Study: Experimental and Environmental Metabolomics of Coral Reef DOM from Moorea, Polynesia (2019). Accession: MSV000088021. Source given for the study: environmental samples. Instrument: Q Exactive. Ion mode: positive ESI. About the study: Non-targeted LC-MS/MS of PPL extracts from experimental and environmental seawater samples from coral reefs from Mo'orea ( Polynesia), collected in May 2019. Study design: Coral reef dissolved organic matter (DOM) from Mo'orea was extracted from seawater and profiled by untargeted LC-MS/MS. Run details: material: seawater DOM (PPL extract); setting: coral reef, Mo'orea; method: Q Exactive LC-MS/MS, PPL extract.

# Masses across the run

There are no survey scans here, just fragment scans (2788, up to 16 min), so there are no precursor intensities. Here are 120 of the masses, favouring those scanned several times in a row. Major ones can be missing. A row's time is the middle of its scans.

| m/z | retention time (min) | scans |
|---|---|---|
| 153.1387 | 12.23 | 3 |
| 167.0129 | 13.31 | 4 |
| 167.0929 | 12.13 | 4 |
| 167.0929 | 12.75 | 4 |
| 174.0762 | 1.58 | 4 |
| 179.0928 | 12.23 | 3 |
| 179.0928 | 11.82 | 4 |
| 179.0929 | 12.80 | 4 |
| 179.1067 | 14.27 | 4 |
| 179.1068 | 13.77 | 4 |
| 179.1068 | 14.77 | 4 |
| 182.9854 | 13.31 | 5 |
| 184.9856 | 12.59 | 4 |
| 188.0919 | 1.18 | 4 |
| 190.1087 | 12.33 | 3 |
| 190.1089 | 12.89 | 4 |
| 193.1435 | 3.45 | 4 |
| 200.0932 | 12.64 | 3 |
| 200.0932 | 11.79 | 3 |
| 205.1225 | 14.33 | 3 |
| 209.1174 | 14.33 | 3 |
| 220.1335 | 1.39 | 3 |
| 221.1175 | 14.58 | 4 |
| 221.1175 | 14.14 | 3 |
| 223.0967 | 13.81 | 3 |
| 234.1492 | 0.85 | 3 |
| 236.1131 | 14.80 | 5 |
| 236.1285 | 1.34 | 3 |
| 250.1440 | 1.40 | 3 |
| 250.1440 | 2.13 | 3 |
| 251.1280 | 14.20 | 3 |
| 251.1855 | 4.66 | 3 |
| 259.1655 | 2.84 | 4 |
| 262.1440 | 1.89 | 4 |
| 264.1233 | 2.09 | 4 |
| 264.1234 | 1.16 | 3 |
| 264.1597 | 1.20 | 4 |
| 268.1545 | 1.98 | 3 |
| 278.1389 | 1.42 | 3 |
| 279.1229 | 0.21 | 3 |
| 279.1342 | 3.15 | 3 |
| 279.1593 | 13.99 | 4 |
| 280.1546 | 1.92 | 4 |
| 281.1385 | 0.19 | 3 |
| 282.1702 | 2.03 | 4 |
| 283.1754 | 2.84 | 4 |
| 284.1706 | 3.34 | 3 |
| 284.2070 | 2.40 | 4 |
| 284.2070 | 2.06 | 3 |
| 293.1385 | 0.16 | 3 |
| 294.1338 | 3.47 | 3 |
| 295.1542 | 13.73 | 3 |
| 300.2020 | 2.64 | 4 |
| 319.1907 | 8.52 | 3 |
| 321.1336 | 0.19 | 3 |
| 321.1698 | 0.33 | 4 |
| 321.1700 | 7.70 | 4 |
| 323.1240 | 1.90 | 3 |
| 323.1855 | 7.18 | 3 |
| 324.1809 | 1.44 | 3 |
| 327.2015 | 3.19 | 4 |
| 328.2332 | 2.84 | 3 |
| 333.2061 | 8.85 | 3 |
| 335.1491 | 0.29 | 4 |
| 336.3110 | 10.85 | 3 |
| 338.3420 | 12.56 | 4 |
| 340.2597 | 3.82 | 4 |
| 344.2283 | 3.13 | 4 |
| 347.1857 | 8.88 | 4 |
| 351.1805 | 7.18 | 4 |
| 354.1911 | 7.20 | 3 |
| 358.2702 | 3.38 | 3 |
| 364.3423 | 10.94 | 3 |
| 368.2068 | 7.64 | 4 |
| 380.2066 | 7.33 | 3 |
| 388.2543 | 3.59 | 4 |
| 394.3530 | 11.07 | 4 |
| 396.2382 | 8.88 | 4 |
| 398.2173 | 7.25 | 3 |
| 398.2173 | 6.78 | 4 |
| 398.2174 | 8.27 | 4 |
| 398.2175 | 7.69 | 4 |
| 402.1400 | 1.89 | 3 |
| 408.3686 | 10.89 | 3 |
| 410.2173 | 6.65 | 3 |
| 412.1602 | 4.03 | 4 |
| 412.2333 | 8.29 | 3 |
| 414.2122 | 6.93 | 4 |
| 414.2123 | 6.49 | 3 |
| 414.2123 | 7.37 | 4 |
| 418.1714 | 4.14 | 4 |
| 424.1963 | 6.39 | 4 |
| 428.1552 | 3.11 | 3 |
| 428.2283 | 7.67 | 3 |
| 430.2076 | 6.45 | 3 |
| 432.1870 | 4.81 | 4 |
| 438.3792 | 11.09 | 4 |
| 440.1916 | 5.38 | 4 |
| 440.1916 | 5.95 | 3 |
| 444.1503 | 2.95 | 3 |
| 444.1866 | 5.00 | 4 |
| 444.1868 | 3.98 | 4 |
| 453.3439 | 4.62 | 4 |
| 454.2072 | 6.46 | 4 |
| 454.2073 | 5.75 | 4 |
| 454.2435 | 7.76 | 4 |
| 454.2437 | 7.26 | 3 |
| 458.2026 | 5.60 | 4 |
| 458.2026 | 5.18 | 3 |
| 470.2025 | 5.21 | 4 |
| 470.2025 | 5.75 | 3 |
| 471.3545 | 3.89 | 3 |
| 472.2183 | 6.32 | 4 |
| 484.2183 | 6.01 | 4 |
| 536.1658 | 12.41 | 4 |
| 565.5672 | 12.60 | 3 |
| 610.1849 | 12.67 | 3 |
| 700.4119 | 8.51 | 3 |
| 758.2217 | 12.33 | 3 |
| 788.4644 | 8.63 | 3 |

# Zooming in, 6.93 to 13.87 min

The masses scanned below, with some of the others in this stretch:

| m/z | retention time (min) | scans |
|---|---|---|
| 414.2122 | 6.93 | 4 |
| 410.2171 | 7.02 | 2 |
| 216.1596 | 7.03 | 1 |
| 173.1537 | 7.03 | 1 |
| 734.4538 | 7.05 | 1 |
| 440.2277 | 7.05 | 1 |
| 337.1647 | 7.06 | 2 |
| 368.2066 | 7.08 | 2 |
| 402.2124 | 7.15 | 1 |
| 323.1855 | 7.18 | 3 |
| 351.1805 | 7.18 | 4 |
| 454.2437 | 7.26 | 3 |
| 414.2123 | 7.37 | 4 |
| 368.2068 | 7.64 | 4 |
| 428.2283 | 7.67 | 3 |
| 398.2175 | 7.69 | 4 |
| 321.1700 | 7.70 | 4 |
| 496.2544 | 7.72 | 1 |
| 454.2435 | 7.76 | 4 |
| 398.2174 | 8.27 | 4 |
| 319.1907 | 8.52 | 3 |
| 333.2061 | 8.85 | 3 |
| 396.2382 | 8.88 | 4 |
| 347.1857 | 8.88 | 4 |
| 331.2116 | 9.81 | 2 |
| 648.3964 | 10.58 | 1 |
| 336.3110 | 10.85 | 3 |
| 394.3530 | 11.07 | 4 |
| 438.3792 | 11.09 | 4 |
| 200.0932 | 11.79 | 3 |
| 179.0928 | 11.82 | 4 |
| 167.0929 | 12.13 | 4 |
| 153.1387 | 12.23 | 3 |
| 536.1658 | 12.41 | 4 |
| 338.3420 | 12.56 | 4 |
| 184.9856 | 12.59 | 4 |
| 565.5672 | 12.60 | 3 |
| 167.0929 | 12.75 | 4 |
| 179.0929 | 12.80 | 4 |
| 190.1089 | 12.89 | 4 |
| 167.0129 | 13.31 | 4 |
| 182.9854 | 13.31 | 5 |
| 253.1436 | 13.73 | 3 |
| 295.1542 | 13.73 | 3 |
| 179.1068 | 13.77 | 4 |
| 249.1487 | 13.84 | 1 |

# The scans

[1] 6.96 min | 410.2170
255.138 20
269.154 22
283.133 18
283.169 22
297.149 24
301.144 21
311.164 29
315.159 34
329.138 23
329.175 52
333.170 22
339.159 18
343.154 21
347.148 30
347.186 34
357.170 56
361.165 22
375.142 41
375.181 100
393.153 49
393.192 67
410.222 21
C21H32NO7+; most likely C21H28O7 as [M+NH4]+. No structure assigned.
Annotated peaks:
269.154 C18H21O2+
283.133 C18H19O3+
283.169 C19H23O2+
297.149 C19H21O3+
301.144 C18H21O4+
311.164 C20H23O3+
315.159 C19H23O4+
329.138 C19H21O5+
329.175 C20H25O4+
333.170 C19H25O5+ (loss of C2H7NO2)
339.159 C21H23O4+
343.154 C20H23O5+
347.148 C19H23O6+
347.186 C20H27O5+ (loss of CH5NO2)
357.170 C21H25O5+ (loss of 2 H2O + NH3)
361.165 C20H25O6+
375.181 C21H27O6+ (loss of H2O + NH3)
393.192 C21H29O7+ (loss of NH3)
410.222 C21H32NO7+ precursor

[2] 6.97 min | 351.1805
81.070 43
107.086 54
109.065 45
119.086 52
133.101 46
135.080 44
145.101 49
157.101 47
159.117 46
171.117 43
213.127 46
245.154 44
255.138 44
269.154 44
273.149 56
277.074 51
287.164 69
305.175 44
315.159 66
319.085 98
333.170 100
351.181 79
C19H27O6+; most likely C19H26O6 as [M+H]+. No structure assigned.
Annotated peaks:
81.070 C6H9+
107.086 C8H11+
109.065 C7H9O+
119.086 C9H11+
133.101 C10H13+
135.080 C9H11O+
145.101 C11H13+
157.101 C12H13+ (loss of C7H14O6)
159.117 C12H15+ (loss of C7H12O6)
171.117 C13H15+ (loss of C6H12O6)
213.127 C15H17O+ (loss of C4H10O5)
245.154 C16H21O2+ (loss of C3H6O4)
255.138 C17H19O2+
269.154 C18H21O2+
273.149 C17H21O3+ (loss of C2H6O3)
287.164 C18H23O3+ (loss of CH2O2 + H2O)
305.175 C18H25O4+ (loss of CH2O2)
315.159 C19H23O4+ (loss of 2 H2O)
333.170 C19H25O5+ (loss of H2O)
351.181 C19H27O6+ precursor

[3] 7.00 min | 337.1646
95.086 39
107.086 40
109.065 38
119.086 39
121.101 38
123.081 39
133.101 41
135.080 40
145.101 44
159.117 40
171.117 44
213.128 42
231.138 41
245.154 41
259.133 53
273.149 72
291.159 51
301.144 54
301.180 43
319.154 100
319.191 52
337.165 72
Ion formula C18H25O6+; adduct and structure open.
Annotated peaks:
95.086 C7H11+
107.086 C8H11+
109.065 C7H9O+
119.086 C9H11+
121.101 C9H13+
123.081 C8H11O+
133.101 C10H13+
135.080 C9H11O+
145.101 C11H13+ (loss of C7H12O6)
159.117 C12H15+ (loss of C6H10O6)
171.117 C13H15+ (loss of C5H10O6)
213.128 C15H17O+ (loss of C3H8O5)
231.138 C15H19O2+ (loss of C3H6O4)
245.154 C16H21O2+ (loss of C2H4O4)
259.133 C16H19O3+ (loss of C2H6O3)
273.149 C17H21O3+ (loss of CH2O2 + H2O)
291.159 C17H23O4+ (loss of CH2O2)
301.144 C18H21O4+ (loss of 2 H2O)
319.154 C18H23O5+ (loss of H2O)
337.165 C18H25O6+ precursor

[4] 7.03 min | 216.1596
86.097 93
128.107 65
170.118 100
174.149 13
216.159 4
Ethyl 3-(N-butylacetamido)propionate, CCCCN(CCC(=O)OCC)C(C)=O; C11H21NO3, [M+H]+. No standard was run. Class: Carboxylic acids and derivatives.
Annotated peaks:
86.097 C5H12N+ (loss of C6H10O3)
128.107 C7H14NO+ (*CN(CCCC)C(C)=O)
170.118 C9H16NO2+ (loss of C2H6O)
174.149 C9H20NO2+ (loss of C2H2O)
216.159 C11H22NO3+ precursor
Possible structures for C11H21NO3 [M+H]+ (probability):
Ethyl 3-(N-butylacetamido)propionate, CCCCN(CCC(=O)OCC)C(C)=O, p=0.96
none of these, p=0.04

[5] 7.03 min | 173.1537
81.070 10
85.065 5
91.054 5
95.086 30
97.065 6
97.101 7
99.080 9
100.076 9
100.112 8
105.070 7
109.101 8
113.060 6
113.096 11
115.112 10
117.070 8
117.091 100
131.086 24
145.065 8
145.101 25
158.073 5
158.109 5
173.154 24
C10H21O2+; most likely C10H20O2 as [M+H]+. No structure assigned.
Annotated peaks:
81.070 C6H9+
85.065 C5H9O+ (loss of C5H12O)
95.086 C7H11+
97.101 C7H13+ (loss of C3H8O2)
99.080 C6H11O+ (loss of C4H10O)
109.101 C8H13+
113.096 C7H13O+ (loss of C3H8O)
115.112 C7H15O+ (loss of C3H6O)
117.091 C6H13O2+ (loss of C4H8)
173.154 C10H21O2+ precursor

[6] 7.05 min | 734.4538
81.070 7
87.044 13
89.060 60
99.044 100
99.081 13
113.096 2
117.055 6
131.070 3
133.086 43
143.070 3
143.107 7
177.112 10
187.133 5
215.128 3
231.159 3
C33H68NO16+; most likely C33H64O16 as [M+NH4]+. No structure assigned.
Annotated peaks:
81.070 C6H9+
87.044 C4H7O2+
89.060 C4H9O2+
99.044 C5H7O2+
99.081 C6H11O+
117.055 C5H9O3+
133.086 C6H13O3+
143.107 C8H15O2+
177.112 C8H17O4+
187.133 C10H19O3+

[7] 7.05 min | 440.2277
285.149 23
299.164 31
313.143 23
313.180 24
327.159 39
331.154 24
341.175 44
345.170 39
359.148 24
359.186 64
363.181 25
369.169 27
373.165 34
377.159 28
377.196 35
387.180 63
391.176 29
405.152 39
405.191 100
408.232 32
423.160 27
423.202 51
C22H34NO8+; most likely C22H30O8 as [M+NH4]+. No structure assigned.
Annotated peaks:
299.164 C19H23O3+
313.143 C19H21O4+
313.180 C20H25O3+
327.159 C20H23O4+
331.154 C19H23O5+
341.175 C21H25O4+
345.170 C20H25O5+
359.186 C21H27O5+
363.181 C20H27O6+ (loss of C2H7NO2)
369.169 C22H25O5+
373.165 C21H25O6+
377.196 C21H29O6+ (loss of CH5NO2)
387.180 C22H27O6+ (loss of 2 H2O + NH3)
391.176 C21H27O7+
405.191 C22H29O7+ (loss of H2O + NH3)
423.202 C22H31O8+ (loss of NH3)

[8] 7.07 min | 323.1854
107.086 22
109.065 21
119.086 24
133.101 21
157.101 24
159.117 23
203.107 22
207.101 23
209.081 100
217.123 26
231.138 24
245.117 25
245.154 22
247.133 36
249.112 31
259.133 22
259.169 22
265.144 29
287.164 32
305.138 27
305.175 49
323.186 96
C18H27O5+; most likely C18H26O5 as [M+H]+. No structure assigned.
Annotated peaks:
107.086 C8H11+
109.065 C7H9O+
119.086 C9H11+
133.101 C10H13+ (loss of C8H14O5)
157.101 C12H13+ (loss of C6H14O5)
159.117 C12H15+ (loss of C6H12O5)
203.107 C13H15O2+ (loss of C5H12O3)
207.101 C12H15O3+ (loss of C6H12O2)
209.081 C11H13O4+ (loss of C7H14O)
217.123 C14H17O2+ (loss of C4H10O3)
231.138 C15H19O2+ (loss of C3H8O3)
245.117 C15H17O3+
245.154 C16H21O2+ (loss of C2H6O3)
247.133 C15H19O3+ (loss of C3H8O2)
249.112 C14H17O4+ (loss of C4H10O)
259.133 C16H19O3+
259.169 C17H23O2+ (loss of CH2O2 + H2O)
265.144 C15H21O4+ (loss of C3H6O)
287.164 C18H23O3+ (loss of 2 H2O)
305.175 C18H25O4+ (loss of H2O)
323.186 C18H27O5+ precursor

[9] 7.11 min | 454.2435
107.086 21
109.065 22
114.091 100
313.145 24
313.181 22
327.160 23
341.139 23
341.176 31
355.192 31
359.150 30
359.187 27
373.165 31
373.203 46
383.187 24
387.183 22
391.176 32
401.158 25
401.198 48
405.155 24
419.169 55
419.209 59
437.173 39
Ion formula C23H36NO8+; adduct and structure open.
Annotated peaks:
107.086 C8H11+
109.065 C7H9O+
327.160 C20H23O4+
341.139 C20H21O5+
359.150 C20H23O6+
373.165 C21H25O6+
383.187 C23H27O5+
391.176 C21H27O7+

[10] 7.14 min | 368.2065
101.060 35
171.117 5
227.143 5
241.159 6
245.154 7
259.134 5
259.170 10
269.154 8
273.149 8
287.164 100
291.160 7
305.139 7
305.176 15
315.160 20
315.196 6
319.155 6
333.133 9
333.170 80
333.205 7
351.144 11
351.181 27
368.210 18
C19H30NO6+; most likely C19H26O6 as [M+NH4]+. No structure assigned.
Annotated peaks:
101.060 C5H9O2+
171.117 C13H15+ (loss of C6H15NO6)
227.143 C16H19O+
241.159 C17H21O+
245.154 C16H21O2+ (loss of C3H9NO4)
259.134 C16H19O3+
259.170 C17H23O2+ (loss of C2H7NO4)
269.154 C18H21O2+
273.149 C17H21O3+
287.164 C18H23O3+
291.160 C17H23O4+ (loss of C2H7NO2)
305.139 C17H21O5+
305.176 C18H25O4+ (loss of CH5NO2)
315.160 C19H23O4+ (loss of 2 H2O + NH3)
319.155 C18H23O5+
333.170 C19H25O5+ (loss of H2O + NH3)
351.181 C19H27O6+ (loss of NH3)
368.210 C19H30NO6+ precursor

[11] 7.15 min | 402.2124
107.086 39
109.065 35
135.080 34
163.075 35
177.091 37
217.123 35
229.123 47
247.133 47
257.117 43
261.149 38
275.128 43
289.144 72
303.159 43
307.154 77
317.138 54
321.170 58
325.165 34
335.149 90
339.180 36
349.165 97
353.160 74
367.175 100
C19H32NO8+; most likely C19H28O8 as [M+NH4]+. No structure assigned.
Annotated peaks:
107.086 C8H11+
109.065 C7H9O+
135.080 C9H11O+
163.075 C10H11O2+
177.091 C11H13O2+
217.123 C14H17O2+
257.117 C16H17O3+
261.149 C16H21O3+
275.128 C16H19O4+
289.144 C17H21O4+
303.159 C18H23O4+
307.154 C17H23O5+
317.138 C18H21O5+
321.170 C18H25O5+
325.165 C17H25O6+ (loss of C2H7NO2)
335.149 C18H23O6+
339.180 C18H27O6+ (loss of CH5NO2)
349.165 C19H25O6+ (loss of 2 H2O + NH3)
353.160 C18H25O7+
367.175 C19H27O7+ (loss of H2O + NH3)

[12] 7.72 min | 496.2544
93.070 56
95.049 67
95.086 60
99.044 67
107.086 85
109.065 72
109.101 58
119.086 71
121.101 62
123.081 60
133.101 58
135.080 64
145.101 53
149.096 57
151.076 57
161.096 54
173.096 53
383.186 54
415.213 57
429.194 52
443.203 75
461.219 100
C25H38NO9+; most likely C25H34O9 as [M+NH4]+. No structure assigned.
Annotated peaks:
93.070 C7H9+
95.049 C6H7O+
95.086 C7H11+
99.044 C5H7O2+
107.086 C8H11+
109.065 C7H9O+
109.101 C8H13+
119.086 C9H11+
121.101 C9H13+
123.081 C8H11O+
133.101 C10H13+
135.080 C9H11O+
145.101 C11H13+
149.096 C10H13O+
151.076 C9H11O2+
161.096 C11H13O+
173.096 C12H13O+
383.186 C23H27O5+
461.219 C25H33O8+ (loss of H2O + NH3)

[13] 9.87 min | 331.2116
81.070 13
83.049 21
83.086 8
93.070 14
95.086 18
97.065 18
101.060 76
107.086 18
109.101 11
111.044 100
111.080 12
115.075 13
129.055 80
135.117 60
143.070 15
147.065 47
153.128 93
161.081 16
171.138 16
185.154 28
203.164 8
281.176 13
Ion formula C17H31O6+; adduct and structure open. Class: Fatty Acyls.
Annotated peaks:
81.070 C6H9+
83.049 C5H7O+
83.086 C6H11+
93.070 C7H9+
95.086 C7H11+
97.065 C6H9O+
101.060 C5H9O2+
107.086 C8H11+
109.101 C8H13+
111.044 C6H7O2+
111.080 C7H11O+
115.075 C6H11O2+
129.055 C6H9O3+
135.117 C10H15+ (loss of C7H16O6)
143.070 C7H11O3+ (loss of C10H20O3)
147.065 C6H11O4+ (loss of C11H20O2)
153.128 C10H17O+ (loss of C7H14O5)
161.081 C7H13O4+ (loss of C10H18O2)
171.138 C10H19O2+ (loss of C7H12O4)
185.154 C11H21O2+ (loss of C6H10O4)
203.164 C11H23O3+ (loss of C6H8O3)
281.176 C16H25O4+

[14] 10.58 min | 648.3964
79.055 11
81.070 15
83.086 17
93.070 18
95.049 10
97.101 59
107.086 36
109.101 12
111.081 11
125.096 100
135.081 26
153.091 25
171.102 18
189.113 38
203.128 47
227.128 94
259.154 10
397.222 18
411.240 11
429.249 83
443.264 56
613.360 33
C32H58NO12+; most likely C32H54O12 as [M+NH4]+. No structure assigned.
Annotated peaks:
79.055 C6H7+
81.070 C6H9+
83.086 C6H11+
93.070 C7H9+
95.049 C6H7O+
97.101 C7H13+
107.086 C8H11+
109.101 C8H13+
111.081 C7H11O+
125.096 C8H13O+
135.081 C9H11O+
153.091 C9H13O2+
171.102 C9H15O3+
189.113 C9H17O4+
203.128 C10H19O4+
227.128 C12H19O4+
259.154 C13H23O5+
397.222 C21H33O7+
429.249 C22H37O8+
443.264 C23H39O8+
613.360 C32H53O11+ (loss of H2O + NH3)

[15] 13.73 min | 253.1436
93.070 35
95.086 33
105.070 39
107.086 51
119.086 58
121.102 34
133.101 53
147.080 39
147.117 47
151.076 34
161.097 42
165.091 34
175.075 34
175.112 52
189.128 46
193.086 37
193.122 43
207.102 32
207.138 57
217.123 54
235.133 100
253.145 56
C14H21O4+; most likely C14H20O4 as [M+H]+. No structure assigned.
Annotated peaks:
93.070 C7H9+ (loss of C7H12O4)
95.086 C7H11+ (loss of C7H10O4)
105.070 C8H9+ (loss of C6H12O4)
107.086 C8H11+ (loss of C6H10O4)
119.086 C9H11+ (loss of C5H10O4)
121.102 C9H13+ (loss of C5H8O4)
133.101 C10H13+ (loss of C4H8O4)
147.080 C10H11O+ (loss of C4H10O3)
147.117 C11H15+ (loss of C3H6O4)
151.076 C9H11O2+ (loss of C5H10O2)
161.097 C11H13O+ (loss of C3H8O3)
165.091 C10H13O2+ (loss of C4H8O2)
175.075 C11H11O2+
175.112 C12H15O+ (loss of C2H6O3)
189.128 C13H17O+ (loss of CH2O2 + H2O)
193.086 C11H13O3+ (loss of C3H8O)
193.122 C12H17O2+ (loss of C2H4O2)
207.102 C12H15O3+ (loss of C2H6O)
207.138 C13H19O2+ (loss of CH2O2)
217.123 C14H17O2+ (loss of 2 H2O)
235.133 C14H19O3+ (loss of H2O)
253.145 C14H21O4+ precursor

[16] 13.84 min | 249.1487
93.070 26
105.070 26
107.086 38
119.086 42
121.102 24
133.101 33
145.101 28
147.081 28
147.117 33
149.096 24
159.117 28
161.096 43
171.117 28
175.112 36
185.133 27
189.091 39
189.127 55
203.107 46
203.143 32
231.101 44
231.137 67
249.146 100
Level 3: C15H20O3 | [M+H]+ | parthenolide or isomer | C=C1C(=O)OC2C1CCC(C)=CCCC1(C)OC21 The isomer Damsin (C=C1C(=O)OC2C1CCC(C)C1CCC(=O)C12C) fits about as well. Compound class: Lipids and lipid-like molecules / Prenol lipids.
Annotated peaks:
93.070 C7H9+ (loss of C8H12O3)
105.070 C8H9+ (loss of C7H12O3)
107.086 C8H11+ (loss of C7H10O3)
119.086 C9H11+ (loss of C6H10O3)
121.102 C9H13+ (loss of C6H8O3)
133.101 C10H13+ (loss of C5H8O3)
145.101 C11H13+ (loss of C4H8O3)
147.081 C10H11O+ (loss of C5H10O2)
147.117 C11H15+ (loss of C4H6O3)
159.117 C12H15+ (loss of C3H6O3)
161.096 C11H13O+ (loss of C4H8O2)
171.117 C13H15+ (loss of C2H6O3)
175.112 C12H15O+ (loss of C3H6O2)
185.133 C14H17+ (loss of CH2O2 + H2O)
189.091 C12H13O2+ (loss of C3H8O)
189.127 C13H17O+ (loss of C2H4O2)
203.107 C13H15O2+ (loss of C2H6O)
203.143 C14H19O+ (loss of CH2O2)
231.137 C15H19O2+ (loss of H2O)
249.146 C15H21O3+ precursor

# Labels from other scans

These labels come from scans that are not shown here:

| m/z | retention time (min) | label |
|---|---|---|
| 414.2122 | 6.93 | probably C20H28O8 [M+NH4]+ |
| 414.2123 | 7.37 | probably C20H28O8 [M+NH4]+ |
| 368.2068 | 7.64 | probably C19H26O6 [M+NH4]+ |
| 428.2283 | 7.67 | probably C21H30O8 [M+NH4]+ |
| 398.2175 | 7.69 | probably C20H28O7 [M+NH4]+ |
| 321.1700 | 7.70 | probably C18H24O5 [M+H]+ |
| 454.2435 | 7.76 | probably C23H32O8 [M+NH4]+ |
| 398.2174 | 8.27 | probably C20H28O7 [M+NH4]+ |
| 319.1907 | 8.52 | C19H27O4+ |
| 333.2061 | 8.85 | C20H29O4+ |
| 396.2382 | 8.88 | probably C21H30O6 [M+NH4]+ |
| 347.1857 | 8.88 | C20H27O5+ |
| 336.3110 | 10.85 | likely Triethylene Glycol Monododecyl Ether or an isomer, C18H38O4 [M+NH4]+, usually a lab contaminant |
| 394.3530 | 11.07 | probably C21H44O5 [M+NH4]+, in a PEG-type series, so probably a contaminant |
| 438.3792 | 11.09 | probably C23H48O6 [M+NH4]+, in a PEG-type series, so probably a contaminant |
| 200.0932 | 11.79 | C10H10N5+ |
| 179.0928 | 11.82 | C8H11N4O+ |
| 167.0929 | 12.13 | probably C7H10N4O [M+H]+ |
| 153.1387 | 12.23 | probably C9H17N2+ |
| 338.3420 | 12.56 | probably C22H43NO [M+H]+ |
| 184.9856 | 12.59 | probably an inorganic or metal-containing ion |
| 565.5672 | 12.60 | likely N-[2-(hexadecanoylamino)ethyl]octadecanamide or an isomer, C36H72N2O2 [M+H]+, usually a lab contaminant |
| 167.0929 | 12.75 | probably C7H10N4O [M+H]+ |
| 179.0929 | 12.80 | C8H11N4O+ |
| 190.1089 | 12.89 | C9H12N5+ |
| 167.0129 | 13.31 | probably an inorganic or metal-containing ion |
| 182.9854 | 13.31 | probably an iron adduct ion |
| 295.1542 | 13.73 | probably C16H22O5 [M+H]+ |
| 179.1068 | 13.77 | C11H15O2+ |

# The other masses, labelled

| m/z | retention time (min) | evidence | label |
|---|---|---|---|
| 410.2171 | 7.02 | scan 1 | probably C21H28O7 [M+NH4]+ |
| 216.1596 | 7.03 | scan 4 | Ethyl 3-(N-butylacetamido)propionate, C11H21NO3 [M+H]+ |
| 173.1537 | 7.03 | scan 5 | probably C10H20O2 [M+H]+ |
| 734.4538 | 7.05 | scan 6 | probably C33H64O16 [M+NH4]+, in a PEG-type series, so probably a contaminant |
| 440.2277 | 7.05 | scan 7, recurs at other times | probably C22H30O8 [M+NH4]+ (perhaps background, or a peak's tail) |
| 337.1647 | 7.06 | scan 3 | C18H25O6+ |
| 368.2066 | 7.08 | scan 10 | probably C19H26O6 [M+NH4]+ |
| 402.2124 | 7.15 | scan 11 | probably C19H28O8 [M+NH4]+ |
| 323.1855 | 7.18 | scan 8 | probably C18H26O5 [M+H]+ |
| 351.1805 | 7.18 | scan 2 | probably C19H26O6 [M+H]+ |
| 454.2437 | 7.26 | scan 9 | C23H36NO8+ |
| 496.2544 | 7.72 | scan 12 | probably C25H34O9 [M+NH4]+ |
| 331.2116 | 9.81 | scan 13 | C17H31O6+ |
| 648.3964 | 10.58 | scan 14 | probably C32H54O12 [M+NH4]+ |
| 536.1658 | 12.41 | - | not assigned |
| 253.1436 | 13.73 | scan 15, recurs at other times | probably C14H20O4 [M+H]+ (perhaps background, or a peak's tail) |
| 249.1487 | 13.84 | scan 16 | tentatively parthenolide or an isomer, C15H20O3 [M+H]+ |